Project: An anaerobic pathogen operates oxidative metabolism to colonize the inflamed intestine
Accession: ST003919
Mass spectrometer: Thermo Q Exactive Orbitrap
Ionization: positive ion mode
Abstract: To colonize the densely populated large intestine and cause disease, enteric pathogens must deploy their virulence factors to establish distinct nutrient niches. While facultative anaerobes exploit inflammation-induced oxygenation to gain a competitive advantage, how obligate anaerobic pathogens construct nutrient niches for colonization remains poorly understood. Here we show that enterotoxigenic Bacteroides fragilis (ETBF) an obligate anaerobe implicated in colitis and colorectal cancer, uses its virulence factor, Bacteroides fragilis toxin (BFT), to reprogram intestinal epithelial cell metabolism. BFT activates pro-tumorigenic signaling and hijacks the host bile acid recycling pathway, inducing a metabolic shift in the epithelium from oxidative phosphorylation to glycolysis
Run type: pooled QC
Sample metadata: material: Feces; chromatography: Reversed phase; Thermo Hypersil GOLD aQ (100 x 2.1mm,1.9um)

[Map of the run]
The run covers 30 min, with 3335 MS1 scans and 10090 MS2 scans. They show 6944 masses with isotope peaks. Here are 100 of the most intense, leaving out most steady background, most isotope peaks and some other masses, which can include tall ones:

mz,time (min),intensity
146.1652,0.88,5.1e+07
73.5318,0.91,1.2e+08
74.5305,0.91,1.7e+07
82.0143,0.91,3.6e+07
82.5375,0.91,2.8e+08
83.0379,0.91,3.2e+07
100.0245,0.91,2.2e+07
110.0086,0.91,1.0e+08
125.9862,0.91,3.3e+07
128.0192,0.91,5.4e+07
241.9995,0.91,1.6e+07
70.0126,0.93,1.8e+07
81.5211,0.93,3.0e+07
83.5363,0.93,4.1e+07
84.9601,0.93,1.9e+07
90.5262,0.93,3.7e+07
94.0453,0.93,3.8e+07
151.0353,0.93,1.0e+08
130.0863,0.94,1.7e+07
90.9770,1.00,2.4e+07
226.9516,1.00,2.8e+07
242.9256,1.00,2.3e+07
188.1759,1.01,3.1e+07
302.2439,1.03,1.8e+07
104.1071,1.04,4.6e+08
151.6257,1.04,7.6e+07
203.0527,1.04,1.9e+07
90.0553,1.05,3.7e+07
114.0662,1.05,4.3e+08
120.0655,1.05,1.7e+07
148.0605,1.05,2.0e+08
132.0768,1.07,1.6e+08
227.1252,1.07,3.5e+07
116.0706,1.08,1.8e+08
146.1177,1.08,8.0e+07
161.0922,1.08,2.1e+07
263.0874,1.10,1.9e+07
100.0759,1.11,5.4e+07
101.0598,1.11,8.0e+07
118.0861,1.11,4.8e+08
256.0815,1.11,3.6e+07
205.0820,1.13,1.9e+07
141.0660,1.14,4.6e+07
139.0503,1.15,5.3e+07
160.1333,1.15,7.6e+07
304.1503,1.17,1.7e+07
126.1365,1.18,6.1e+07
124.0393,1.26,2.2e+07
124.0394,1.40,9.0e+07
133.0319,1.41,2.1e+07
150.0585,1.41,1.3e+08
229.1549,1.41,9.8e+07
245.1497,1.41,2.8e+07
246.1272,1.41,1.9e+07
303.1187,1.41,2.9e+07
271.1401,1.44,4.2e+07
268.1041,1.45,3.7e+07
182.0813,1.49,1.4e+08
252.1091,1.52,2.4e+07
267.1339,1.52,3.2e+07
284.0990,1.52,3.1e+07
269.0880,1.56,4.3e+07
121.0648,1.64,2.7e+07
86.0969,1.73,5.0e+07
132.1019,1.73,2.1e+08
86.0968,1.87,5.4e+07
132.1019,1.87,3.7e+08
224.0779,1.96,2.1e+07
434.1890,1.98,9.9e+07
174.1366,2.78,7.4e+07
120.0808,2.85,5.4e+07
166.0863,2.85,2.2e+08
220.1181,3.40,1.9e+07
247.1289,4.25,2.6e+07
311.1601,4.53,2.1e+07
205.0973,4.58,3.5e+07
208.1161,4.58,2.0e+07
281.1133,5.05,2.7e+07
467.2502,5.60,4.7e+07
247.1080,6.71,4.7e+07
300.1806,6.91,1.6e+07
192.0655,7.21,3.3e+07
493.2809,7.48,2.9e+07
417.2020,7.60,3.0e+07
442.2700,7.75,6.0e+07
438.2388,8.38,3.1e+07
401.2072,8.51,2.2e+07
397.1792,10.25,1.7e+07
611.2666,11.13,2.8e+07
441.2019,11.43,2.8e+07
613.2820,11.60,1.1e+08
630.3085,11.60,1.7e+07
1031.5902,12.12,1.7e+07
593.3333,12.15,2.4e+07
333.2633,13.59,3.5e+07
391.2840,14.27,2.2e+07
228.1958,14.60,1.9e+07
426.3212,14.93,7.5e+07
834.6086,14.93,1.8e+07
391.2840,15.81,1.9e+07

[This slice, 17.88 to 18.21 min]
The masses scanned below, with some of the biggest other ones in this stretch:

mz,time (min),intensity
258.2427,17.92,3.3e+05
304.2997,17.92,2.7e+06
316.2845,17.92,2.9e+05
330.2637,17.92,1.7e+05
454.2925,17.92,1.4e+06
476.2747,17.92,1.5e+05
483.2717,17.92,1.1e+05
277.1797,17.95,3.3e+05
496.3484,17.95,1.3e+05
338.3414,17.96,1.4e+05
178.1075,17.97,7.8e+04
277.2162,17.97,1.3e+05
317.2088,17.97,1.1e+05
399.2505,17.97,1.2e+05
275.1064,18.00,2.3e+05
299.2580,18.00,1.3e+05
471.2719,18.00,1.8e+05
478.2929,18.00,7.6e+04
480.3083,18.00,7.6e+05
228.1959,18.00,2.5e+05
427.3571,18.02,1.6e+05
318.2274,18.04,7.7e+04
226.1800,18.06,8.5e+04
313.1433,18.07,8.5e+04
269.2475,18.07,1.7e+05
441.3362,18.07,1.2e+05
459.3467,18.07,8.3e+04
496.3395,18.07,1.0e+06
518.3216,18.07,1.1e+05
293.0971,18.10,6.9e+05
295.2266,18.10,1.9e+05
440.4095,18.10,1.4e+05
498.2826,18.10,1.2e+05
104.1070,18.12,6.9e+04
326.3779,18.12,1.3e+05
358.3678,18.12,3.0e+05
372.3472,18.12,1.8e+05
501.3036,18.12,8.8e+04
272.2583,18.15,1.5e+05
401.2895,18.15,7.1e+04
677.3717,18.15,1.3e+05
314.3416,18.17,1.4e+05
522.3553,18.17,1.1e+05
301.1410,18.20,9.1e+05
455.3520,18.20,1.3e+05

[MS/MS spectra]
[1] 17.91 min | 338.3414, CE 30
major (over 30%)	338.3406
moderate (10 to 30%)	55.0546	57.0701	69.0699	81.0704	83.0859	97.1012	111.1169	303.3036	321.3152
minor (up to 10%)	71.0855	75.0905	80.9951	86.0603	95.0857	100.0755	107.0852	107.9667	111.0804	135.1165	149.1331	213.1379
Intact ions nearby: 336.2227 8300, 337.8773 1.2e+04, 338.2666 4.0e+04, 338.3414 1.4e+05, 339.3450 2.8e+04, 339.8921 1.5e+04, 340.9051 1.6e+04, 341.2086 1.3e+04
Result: A weak lead: FA 22:1 amide, C22H43NO, [M+H]+. (p = 0.55).
Fragment ions: 55.0546 = C4H7+; 57.0701 = C4H9+; 69.0699 = C5H9+; 71.0855 = C5H11+; 81.0704 = C6H9+; 83.0859 = C6H11+; 86.0603 = C4H8NO+; 95.0857 = C7H11+; 97.1012 = C7H13+; 100.0755 = C5H10NO+; 107.0852 = C8H11+; 111.0804 = C7H11O+; 111.1169 = C8H15+; 135.1165 = C10H15+; 149.1331 = C11H17+; 321.3152 = C22H41O+ loss of NH3; 338.3406 = precursor

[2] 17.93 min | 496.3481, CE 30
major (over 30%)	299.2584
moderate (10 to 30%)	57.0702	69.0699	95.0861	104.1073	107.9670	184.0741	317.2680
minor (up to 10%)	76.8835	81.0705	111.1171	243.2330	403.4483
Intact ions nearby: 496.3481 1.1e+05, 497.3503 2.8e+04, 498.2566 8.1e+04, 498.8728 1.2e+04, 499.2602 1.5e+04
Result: The ion is C24H50NO9+. (p = 0.98). Likely class: Glycerolipids.
Fragment ions: 57.0702 = C4H9+; 69.0699 = C5H9+; 81.0705 = C6H9+; 95.0861 = C7H11+; 111.1171 = C8H15+; 243.2330 = C15H31O2+; 299.2584 = C18H35O3+ loss of C6H15NO6; 317.2680 = C18H37O4+ loss of C6H13NO5

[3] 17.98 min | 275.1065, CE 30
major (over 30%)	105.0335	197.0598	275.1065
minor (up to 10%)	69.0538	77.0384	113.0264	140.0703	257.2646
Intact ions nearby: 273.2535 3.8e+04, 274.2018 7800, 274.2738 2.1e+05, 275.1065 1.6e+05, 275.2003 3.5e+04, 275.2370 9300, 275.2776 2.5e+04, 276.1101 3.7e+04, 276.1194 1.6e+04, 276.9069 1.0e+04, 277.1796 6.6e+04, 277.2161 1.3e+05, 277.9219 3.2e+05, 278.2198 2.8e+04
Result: Ion formula probably C19H15O2+. (p = 0.83). Likely class: Benzene and substituted derivatives.
Fragment ions: 105.0335 = C7H5O+ loss of C12H10O; 197.0598 = C13H9O2+ loss of C6H6; 275.1065 = precursor
Chance of each structure for C19H14O2 [M+H]+: 13% [4-(4-hydroxyphenyl)phenyl]-phenylmethanone, O=C(c1ccccc1)c1ccc(-c2ccc(O)cc2)cc1; 9% 9-phenylxanthen-9-ol, OC1(c2ccccc2)c2ccccc2Oc2ccccc21; 78% not listed

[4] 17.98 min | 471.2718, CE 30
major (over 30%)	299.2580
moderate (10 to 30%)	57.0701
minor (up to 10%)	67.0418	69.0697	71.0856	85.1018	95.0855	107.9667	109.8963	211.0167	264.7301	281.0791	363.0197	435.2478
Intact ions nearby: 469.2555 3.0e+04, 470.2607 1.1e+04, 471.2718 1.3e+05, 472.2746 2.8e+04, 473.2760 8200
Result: Likely the lipid LPG 15:0 (C21H43O9P, [M+H]+). (p = 0.78).
Fragment ions: 57.0701 = C4H9+; 71.0856 = C5H11+; 85.1018 = C6H13+; 95.0855 = C7H11+; 299.2580 = C18H35O3+ loss of C3H9O6P

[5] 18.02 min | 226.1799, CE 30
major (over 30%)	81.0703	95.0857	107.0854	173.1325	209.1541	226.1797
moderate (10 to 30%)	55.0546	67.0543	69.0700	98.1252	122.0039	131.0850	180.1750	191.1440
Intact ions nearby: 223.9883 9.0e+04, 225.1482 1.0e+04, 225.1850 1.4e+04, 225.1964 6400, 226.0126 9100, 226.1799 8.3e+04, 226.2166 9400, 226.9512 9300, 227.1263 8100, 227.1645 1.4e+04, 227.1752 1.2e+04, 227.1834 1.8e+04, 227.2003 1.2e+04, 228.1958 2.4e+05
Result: The ion is C13H24NO2+. (p = 0.98).
Fragment ions: 55.0546 = C4H7+ loss of C9H17NO2; 67.0543 = C5H7+ loss of C8H17NO2; 69.0700 = C5H9+ loss of C8H15NO2; 81.0703 = C6H9+ loss of C7H15NO2; 95.0857 = C7H11+ loss of C6H13NO2; 107.0854 = C8H11+ loss of C5H13NO2; 131.0850 = C10H11+; 173.1325 = C13H17+ loss of 2 H2O + NH3; 180.1750 = C12H22N+ loss of CH2O2; 191.1440 = C13H19O+ loss of H2O + NH3; 209.1541 = C13H21O2+ loss of NH3; 226.1797 = precursor

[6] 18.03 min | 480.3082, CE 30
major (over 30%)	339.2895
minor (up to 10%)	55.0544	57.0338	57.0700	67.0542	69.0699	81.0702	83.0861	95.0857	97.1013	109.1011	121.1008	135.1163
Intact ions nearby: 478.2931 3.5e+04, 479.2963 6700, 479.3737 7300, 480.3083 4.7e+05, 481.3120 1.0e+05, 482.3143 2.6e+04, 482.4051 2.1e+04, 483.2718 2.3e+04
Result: [M+H]+ of LPE 18:1, C23H46NO7P (rule-based lipid annotation).
Fragment ions: 69.0699 = C5H9+; 83.0861 = C6H11+; 339.2895 = C21H39O3+ loss of C2H8NO4P

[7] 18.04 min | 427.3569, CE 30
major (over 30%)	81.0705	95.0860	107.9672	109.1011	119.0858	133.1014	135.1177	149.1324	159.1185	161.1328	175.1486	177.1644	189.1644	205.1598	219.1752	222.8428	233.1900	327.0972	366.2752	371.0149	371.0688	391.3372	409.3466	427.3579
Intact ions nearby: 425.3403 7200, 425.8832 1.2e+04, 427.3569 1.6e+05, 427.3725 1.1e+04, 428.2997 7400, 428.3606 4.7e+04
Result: The ion is C29H47O2+. (p = 0.99).
Fragment ions: 81.0705 = C6H9+; 95.0860 = C7H11+; 109.1011 = C8H13+; 119.0858 = C9H11+; 133.1014 = C10H13+; 135.1177 = C10H15+; 149.1324 = C11H17+; 161.1328 = C12H17+; 175.1486 = C13H19+; 177.1644 = C13H21+; 189.1644 = C14H21+; 205.1598 = C14H21O+; 219.1752 = C15H23O+; 233.1900 = C16H25O+ loss of C13H22O; 391.3372 = C29H43+ loss of 2 H2O; 409.3466 = C29H45O+ loss of H2O; 427.3579 = precursor
Chance of each structure for C29H46O2 [M+H]+: 19% CC1C(=O)CCC2(C)C1CCC1(C)C2CCC2C3C4OCC3(CCC4(C)C)CCC21C; 11% CC1(C)CCC23CCC4(C)C(CCC5C6(C)CCC(=O)C(C)(C)C6CCC54C)C2C1O3; 9% CC1C(O)CCC2(C)C1CCC1(C)C2CC=C2C3CC(C)(C)CCC3(C=O)CCC21C; 9% CC1(C)CCC23CCC4(C)C(CCC5C6(C)CC(=O)C(C)(C)C6CCC54C)C2C1OC3; 6% CC1C(O)CCC2(C)C1CCC1(C)C2CC=C2C3CC(C)(C)CC(=O)C3(C)CCC21C; 46% not listed

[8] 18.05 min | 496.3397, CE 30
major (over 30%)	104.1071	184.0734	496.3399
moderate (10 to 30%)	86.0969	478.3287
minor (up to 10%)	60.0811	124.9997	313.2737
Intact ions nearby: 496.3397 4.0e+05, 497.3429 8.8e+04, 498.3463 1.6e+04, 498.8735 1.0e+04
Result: Fragments are those of a lysophosphatidylcholine. Mass fits LPC 16:0, C24H50NO7P, as [M+H]+. The spectrum gives chain length, not branching or attachment site.
Fragment ions: 60.0811 = C3H10N+; 86.0969 = C5H12N+; 104.1071 = C5H14NO+; 124.9997 = C2H6O4P+; 184.0734 = C5H15NO4P+; 478.3287 = C24H49NO6P+ loss of H2O; 496.3399 = precursor

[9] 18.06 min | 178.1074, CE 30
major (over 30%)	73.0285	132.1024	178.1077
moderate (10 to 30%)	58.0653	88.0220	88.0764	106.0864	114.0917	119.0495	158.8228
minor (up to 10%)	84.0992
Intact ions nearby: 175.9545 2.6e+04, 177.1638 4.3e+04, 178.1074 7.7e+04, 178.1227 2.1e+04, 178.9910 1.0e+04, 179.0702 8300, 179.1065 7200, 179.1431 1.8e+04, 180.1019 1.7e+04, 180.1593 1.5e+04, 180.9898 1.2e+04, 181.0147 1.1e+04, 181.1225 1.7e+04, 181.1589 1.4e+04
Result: The ion is C7H16NO4+. (p = 1.00). Likely class: Carboxylic acids and derivatives.
Fragment ions: 58.0653 = C3H8N+ loss of C4H8O4; 73.0285 = C3H5O2+ loss of C4H11NO2; 88.0764 = C4H10NO+ loss of C3H6O3; 106.0864 = C4H12NO2+ loss of C3H4O2; 114.0917 = C6H12NO+ loss of CH2O2 + H2O; 132.1024 = C6H14NO2+ loss of CH2O2; 178.1077 = precursor
Chance of each structure for C7H15NO4 [M+H]+: 21% 2-[bis(2-hydroxyethyl)amino]ethyl formate, O=COCCN(CCO)CCO; 79% not listed

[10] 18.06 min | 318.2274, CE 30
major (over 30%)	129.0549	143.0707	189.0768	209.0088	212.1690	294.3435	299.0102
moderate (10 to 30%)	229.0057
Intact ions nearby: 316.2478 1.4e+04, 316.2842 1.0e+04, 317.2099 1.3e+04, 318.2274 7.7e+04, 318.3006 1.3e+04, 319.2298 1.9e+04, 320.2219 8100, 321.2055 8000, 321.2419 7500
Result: Ion formula probably C16H32NO5+. (p = 0.51).
Fragment ions: 129.0549 = C6H9O3+ loss of C10H23NO2; 143.0707 = C7H11O3+ loss of C9H21NO2; 189.0768 = C8H13O5+ loss of C8H19N

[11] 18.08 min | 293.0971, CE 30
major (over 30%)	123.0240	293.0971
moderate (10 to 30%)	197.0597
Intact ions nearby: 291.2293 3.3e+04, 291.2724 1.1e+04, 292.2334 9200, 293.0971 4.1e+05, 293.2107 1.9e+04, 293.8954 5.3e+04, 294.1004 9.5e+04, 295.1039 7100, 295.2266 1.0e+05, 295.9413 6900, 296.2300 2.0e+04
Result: C19H14FO2+; most likely C19H13FO2 as [M+H]+. No structure assigned. (p = 0.98). Likely class: Benzene and substituted derivatives.
Fragment ions: 197.0597 = C13H9O2+ loss of C6H5F; 293.0971 = precursor
Chance of each structure for C19H13FO2 [M+H]+: 14% (2-fluorophenyl)-(4-phenoxyphenyl)methanone, O=C(c1ccc(Oc2ccccc2)cc1)c1ccccc1F; 6% (4-fluorophenyl)-(4-phenoxyphenyl)methanone, O=C(c1ccc(F)cc1)c1ccc(Oc2ccccc2)cc1; 80% not listed

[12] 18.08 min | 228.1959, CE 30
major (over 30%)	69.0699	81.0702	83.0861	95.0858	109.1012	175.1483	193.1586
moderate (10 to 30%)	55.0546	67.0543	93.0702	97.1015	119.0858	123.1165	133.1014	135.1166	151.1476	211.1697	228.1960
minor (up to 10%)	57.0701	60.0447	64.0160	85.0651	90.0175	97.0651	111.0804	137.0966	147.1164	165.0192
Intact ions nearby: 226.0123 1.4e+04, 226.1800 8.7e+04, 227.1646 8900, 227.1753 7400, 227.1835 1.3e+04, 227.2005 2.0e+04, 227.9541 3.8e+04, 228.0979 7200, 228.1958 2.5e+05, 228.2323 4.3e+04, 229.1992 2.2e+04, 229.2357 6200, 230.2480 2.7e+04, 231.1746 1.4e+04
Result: The ion is C13H26NO2+. (p = 1.00). Likely class: Fatty Acyls.
Fragment ions: 55.0546 = C4H7+ loss of C9H19NO2; 57.0701 = C4H9+ loss of C9H17NO2; 60.0447 = C2H6NO+ loss of C11H20O; 67.0543 = C5H7+ loss of C8H19NO2; 69.0699 = C5H9+ loss of C8H17NO2; 81.0702 = C6H9+ loss of C7H17NO2; 83.0861 = C6H11+ loss of C7H15NO2; 85.0651 = C5H9O+ loss of C8H17NO; 93.0702 = C7H9+; 95.0858 = C7H11+ loss of C6H15NO2; 97.0651 = C6H9O+ loss of C7H17NO; 97.1015 = C7H13+ loss of C6H13NO2; 109.1012 = C8H13+ loss of C5H13NO2; 111.0804 = C7H11O+ loss of C6H15NO; 119.0858 = C9H11+; 123.1165 = C9H15+ loss of C4H11NO2; 133.1014 = C10H13+; 135.1166 = C10H15+; 147.1164 = C11H15+; 151.1476 = C11H19+ loss of C2H7NO2; 175.1483 = C13H19+ loss of 2 H2O + NH3; 193.1586 = C13H21O+ loss of H2O + NH3; 211.1697 = C13H23O2+ loss of NH3; 228.1960 = precursor

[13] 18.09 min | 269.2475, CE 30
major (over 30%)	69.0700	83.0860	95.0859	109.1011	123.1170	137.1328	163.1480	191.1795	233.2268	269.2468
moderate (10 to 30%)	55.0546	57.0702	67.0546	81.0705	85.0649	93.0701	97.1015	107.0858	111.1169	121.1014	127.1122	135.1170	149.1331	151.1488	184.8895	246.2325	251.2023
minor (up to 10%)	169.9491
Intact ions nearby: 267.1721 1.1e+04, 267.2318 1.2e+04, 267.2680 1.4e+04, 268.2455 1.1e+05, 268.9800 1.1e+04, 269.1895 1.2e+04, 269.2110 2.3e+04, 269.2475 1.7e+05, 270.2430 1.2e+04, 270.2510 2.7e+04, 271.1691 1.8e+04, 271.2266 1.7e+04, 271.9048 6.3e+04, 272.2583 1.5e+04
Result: C17H33O2+; most likely C17H32O2 as [M+H]+. No structure assigned. (p = 0.85).
Fragment ions: 55.0546 = C4H7+; 57.0702 = C4H9+; 67.0546 = C5H7+; 69.0700 = C5H9+; 81.0705 = C6H9+ loss of C11H24O2; 83.0860 = C6H11+ loss of C11H22O2; 85.0649 = C5H9O+ loss of C12H24O; 93.0701 = C7H9+; 95.0859 = C7H11+ loss of C10H22O2; 97.1015 = C7H13+ loss of C10H20O2; 107.0858 = C8H11+; 109.1011 = C8H13+ loss of C9H20O2; 111.1169 = C8H15+ loss of C9H18O2; 121.1014 = C9H13+; 123.1170 = C9H15+ loss of C8H18O2; 127.1122 = C8H15O+ loss of C9H18O; 135.1170 = C10H15+; 137.1328 = C10H17+ loss of C7H16O2; 151.1488 = C11H19+ loss of C6H14O2; 191.1795 = C14H23+; 233.2268 = C17H29+ loss of 2 H2O; 269.2468 = precursor
Chance of each structure for C17H32O2 [M+H]+: 16% CC(O)CC1C(C)(O)CCC2C(C)(C)CCCC21C; 84% not listed

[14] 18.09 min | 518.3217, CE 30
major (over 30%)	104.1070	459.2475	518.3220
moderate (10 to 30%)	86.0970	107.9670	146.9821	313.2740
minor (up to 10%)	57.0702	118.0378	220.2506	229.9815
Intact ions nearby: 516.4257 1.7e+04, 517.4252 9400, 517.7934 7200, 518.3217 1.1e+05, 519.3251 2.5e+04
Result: Appears at about the same time as scan 8, and the two masses fit one molecule, C24H50NO7P, as [M+H]+ there and [M+Na]+ here. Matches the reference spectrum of LPC 16:0: C24H50NO7P, ion [M+Na]+. The spectrum gives chain length, not branching or attachment site.
Fragment ions: 86.0970 = C5H12N+; 104.1070 = C5H14NO+; 146.9821 = C2H5NaO4P+; 313.2740 = C19H37O3+; 459.2475 = C21H41NaO7P+ loss of C3H9N; 518.3220 = precursor

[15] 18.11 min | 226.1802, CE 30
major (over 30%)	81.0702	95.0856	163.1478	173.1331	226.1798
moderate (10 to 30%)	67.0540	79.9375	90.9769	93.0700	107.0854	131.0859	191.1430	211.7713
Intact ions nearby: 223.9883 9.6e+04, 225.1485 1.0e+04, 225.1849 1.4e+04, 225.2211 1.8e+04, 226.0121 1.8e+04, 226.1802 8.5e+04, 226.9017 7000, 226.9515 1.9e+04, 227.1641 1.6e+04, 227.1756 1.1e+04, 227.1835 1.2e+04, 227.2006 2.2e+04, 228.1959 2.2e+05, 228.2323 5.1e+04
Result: The ion is C13H24NO2+. (p = 0.98).
Fragment ions: 67.0540 = C5H7+ loss of C8H17NO2; 81.0702 = C6H9+ loss of C7H15NO2; 93.0700 = C7H9+ loss of C6H15NO2; 95.0856 = C7H11+ loss of C6H13NO2; 107.0854 = C8H11+ loss of C5H13NO2; 131.0859 = C10H11+; 163.1478 = C12H19+ loss of CH5NO2; 173.1331 = C13H17+ loss of 2 H2O + NH3; 191.1430 = C13H19O+ loss of H2O + NH3; 226.1798 = precursor

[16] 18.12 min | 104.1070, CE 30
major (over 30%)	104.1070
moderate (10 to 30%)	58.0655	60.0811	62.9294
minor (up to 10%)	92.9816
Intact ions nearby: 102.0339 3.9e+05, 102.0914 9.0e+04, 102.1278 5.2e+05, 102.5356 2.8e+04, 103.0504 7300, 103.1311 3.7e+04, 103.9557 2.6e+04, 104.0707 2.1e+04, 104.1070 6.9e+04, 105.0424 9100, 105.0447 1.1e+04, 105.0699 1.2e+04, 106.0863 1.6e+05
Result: The ion is C5H14NO+. Possibly formed in the source. (p = 1.00).
Fragment ions: 58.0655 = C3H8N+ loss of C2H6O; 60.0811 = C3H10N+ loss of C2H4O; 104.1070 = precursor

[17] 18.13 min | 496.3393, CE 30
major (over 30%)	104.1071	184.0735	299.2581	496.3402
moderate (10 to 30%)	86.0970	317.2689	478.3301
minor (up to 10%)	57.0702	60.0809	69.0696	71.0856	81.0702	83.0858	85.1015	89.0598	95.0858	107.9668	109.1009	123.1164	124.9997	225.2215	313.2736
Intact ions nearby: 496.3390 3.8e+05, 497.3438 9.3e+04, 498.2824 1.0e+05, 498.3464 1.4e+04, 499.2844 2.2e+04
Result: lysophosphatidylcholine; LPC 16:0; C24H50NO7P; [M+H]+.
Fragment ions: 57.0702 = C4H9+; 60.0809 = C3H10N+; 71.0856 = C5H11+; 85.1015 = C6H13+; 86.0970 = C5H12N+; 95.0858 = C7H11+; 104.1071 = C5H14NO+; 124.9997 = C2H6O4P+; 184.0735 = C5H15NO4P+; 225.2215 = C15H29O+; 299.2581 = C18H35O3+ loss of C6H16NO4P; 317.2689 = C18H37O4+ loss of C6H14NO3P; 478.3301 = C24H49NO6P+ loss of H2O; 496.3402 = precursor

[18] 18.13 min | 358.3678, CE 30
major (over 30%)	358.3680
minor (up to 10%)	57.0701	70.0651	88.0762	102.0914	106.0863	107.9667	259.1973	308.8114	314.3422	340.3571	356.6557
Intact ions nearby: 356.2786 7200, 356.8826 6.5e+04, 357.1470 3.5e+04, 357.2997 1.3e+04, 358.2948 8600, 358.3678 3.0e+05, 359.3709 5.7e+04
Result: The ion is C22H48NO2+. (p = 1.00).
Fragment ions: 57.0701 = C4H9+; 314.3422 = C20H44NO+ loss of C2H4O; 340.3571 = C22H46NO+ loss of H2O; 358.3680 = precursor

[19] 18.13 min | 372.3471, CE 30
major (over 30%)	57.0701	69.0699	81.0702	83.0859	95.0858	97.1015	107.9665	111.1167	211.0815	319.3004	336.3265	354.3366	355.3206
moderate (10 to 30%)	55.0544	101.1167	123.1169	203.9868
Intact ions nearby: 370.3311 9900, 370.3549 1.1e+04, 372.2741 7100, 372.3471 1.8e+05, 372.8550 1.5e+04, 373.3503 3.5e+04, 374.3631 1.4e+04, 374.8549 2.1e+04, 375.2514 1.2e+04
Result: The ion is C22H46NO3+. (p = 0.95).
Fragment ions: 55.0544 = C4H7+; 57.0701 = C4H9+; 69.0699 = C5H9+; 81.0702 = C6H9+; 83.0859 = C6H11+; 95.0858 = C7H11+; 97.1015 = C7H13+; 111.1167 = C8H15+; 123.1169 = C9H15+; 319.3004 = C22H39O+ loss of 2 H2O + NH3; 336.3265 = C22H42NO+ loss of 2 H2O; 354.3366 = C22H44NO2+ loss of H2O; 355.3206 = C22H43O3+ loss of NH3

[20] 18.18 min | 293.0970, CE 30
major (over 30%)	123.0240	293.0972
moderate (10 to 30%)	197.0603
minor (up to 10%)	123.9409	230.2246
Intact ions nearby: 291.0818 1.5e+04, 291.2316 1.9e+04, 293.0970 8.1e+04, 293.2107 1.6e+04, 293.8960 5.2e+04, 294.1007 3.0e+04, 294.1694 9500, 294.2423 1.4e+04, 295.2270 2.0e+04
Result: C19H14FO2+; most likely C19H13FO2 as [M+H]+. No structure assigned. (p = 0.98). Likely class: Benzene and substituted derivatives.
Fragment ions: 123.0240 = C7H4FO+ loss of C12H10O; 197.0603 = C13H9O2+ loss of C6H5F; 293.0972 = precursor
Chance of each structure for C19H13FO2 [M+H]+: 14% (2-fluorophenyl)-(4-phenoxyphenyl)methanone, O=C(c1ccc(Oc2ccccc2)cc1)c1ccccc1F; 6% (4-fluorophenyl)-(4-phenoxyphenyl)methanone, O=C(c1ccc(F)cc1)c1ccc(Oc2ccccc2)cc1; 80% not listed

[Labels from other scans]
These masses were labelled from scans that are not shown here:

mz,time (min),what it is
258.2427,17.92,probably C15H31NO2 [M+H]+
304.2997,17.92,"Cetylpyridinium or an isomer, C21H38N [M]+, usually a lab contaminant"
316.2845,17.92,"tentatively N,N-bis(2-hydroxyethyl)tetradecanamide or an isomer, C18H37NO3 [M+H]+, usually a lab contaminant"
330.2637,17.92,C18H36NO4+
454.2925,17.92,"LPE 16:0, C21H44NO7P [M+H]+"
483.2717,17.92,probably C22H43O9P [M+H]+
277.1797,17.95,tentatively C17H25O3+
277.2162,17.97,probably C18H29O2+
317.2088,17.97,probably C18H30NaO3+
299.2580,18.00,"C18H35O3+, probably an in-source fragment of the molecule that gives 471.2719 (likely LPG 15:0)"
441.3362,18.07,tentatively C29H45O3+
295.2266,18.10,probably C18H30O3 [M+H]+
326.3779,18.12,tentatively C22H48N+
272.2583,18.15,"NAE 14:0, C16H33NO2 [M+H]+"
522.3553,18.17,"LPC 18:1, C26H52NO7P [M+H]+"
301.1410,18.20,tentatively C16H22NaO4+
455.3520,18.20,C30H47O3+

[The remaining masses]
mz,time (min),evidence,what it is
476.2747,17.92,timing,probably [M+Na]+ of the molecule that gives 454.2925 (LPE 16:0)
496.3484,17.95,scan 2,C24H50NO9+
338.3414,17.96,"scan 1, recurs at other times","tentatively FA 22:1 amide, C22H43NO [M+H]+, usually a lab contaminant (perhaps background, or a peak's tail)"
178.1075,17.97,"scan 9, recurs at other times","C7H16NO4+ (perhaps background, or a peak's tail)"
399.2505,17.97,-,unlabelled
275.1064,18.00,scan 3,tentatively C19H15O2+
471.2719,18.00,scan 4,"likely LPG 15:0, C21H43O9P [M+H]+"
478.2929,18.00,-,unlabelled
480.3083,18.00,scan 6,"LPE 18:1, C23H46NO7P [M+H]+"
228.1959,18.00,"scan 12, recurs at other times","C13H26NO2+ (perhaps background, or a peak's tail)"
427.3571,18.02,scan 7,C29H47O2+
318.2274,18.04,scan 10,tentatively C16H32NO5+
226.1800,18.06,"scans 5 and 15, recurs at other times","C13H24NO2+ (perhaps background, or a peak's tail)"
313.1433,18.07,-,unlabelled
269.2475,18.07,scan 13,probably C17H32O2 [M+H]+
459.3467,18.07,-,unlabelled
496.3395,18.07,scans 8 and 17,"LPC 16:0, C24H50NO7P [M+H]+"
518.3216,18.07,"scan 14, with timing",probably [M+Na]+ of the molecule that gives 496.3395 (LPC 16:0)
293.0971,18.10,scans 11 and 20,probably C19H13FO2 [M+H]+
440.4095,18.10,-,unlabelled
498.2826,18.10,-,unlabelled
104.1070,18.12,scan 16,C5H14NO+
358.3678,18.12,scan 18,C22H48NO2+
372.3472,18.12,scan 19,C22H46NO3+
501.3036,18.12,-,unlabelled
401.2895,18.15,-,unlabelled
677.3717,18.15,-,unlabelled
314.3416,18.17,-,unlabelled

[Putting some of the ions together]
- At 17.92 min, 2 masses probably come from one molecule, LPE 16:0 (C21H44NO7P): 454.2925 [M+H]+ and 476.2747 [M+Na]+.
- At 18.00 min, 2 masses probably come from one molecule, likely LPG 15:0 (C21H43O9P): 471.2719 [M+H]+ and 299.2580 fragment.
- At 18.07 min, 2 masses probably come from one molecule, LPC 16:0 (C24H50NO7P): 496.3395 [M+H]+ and 518.3216 [M+Na]+.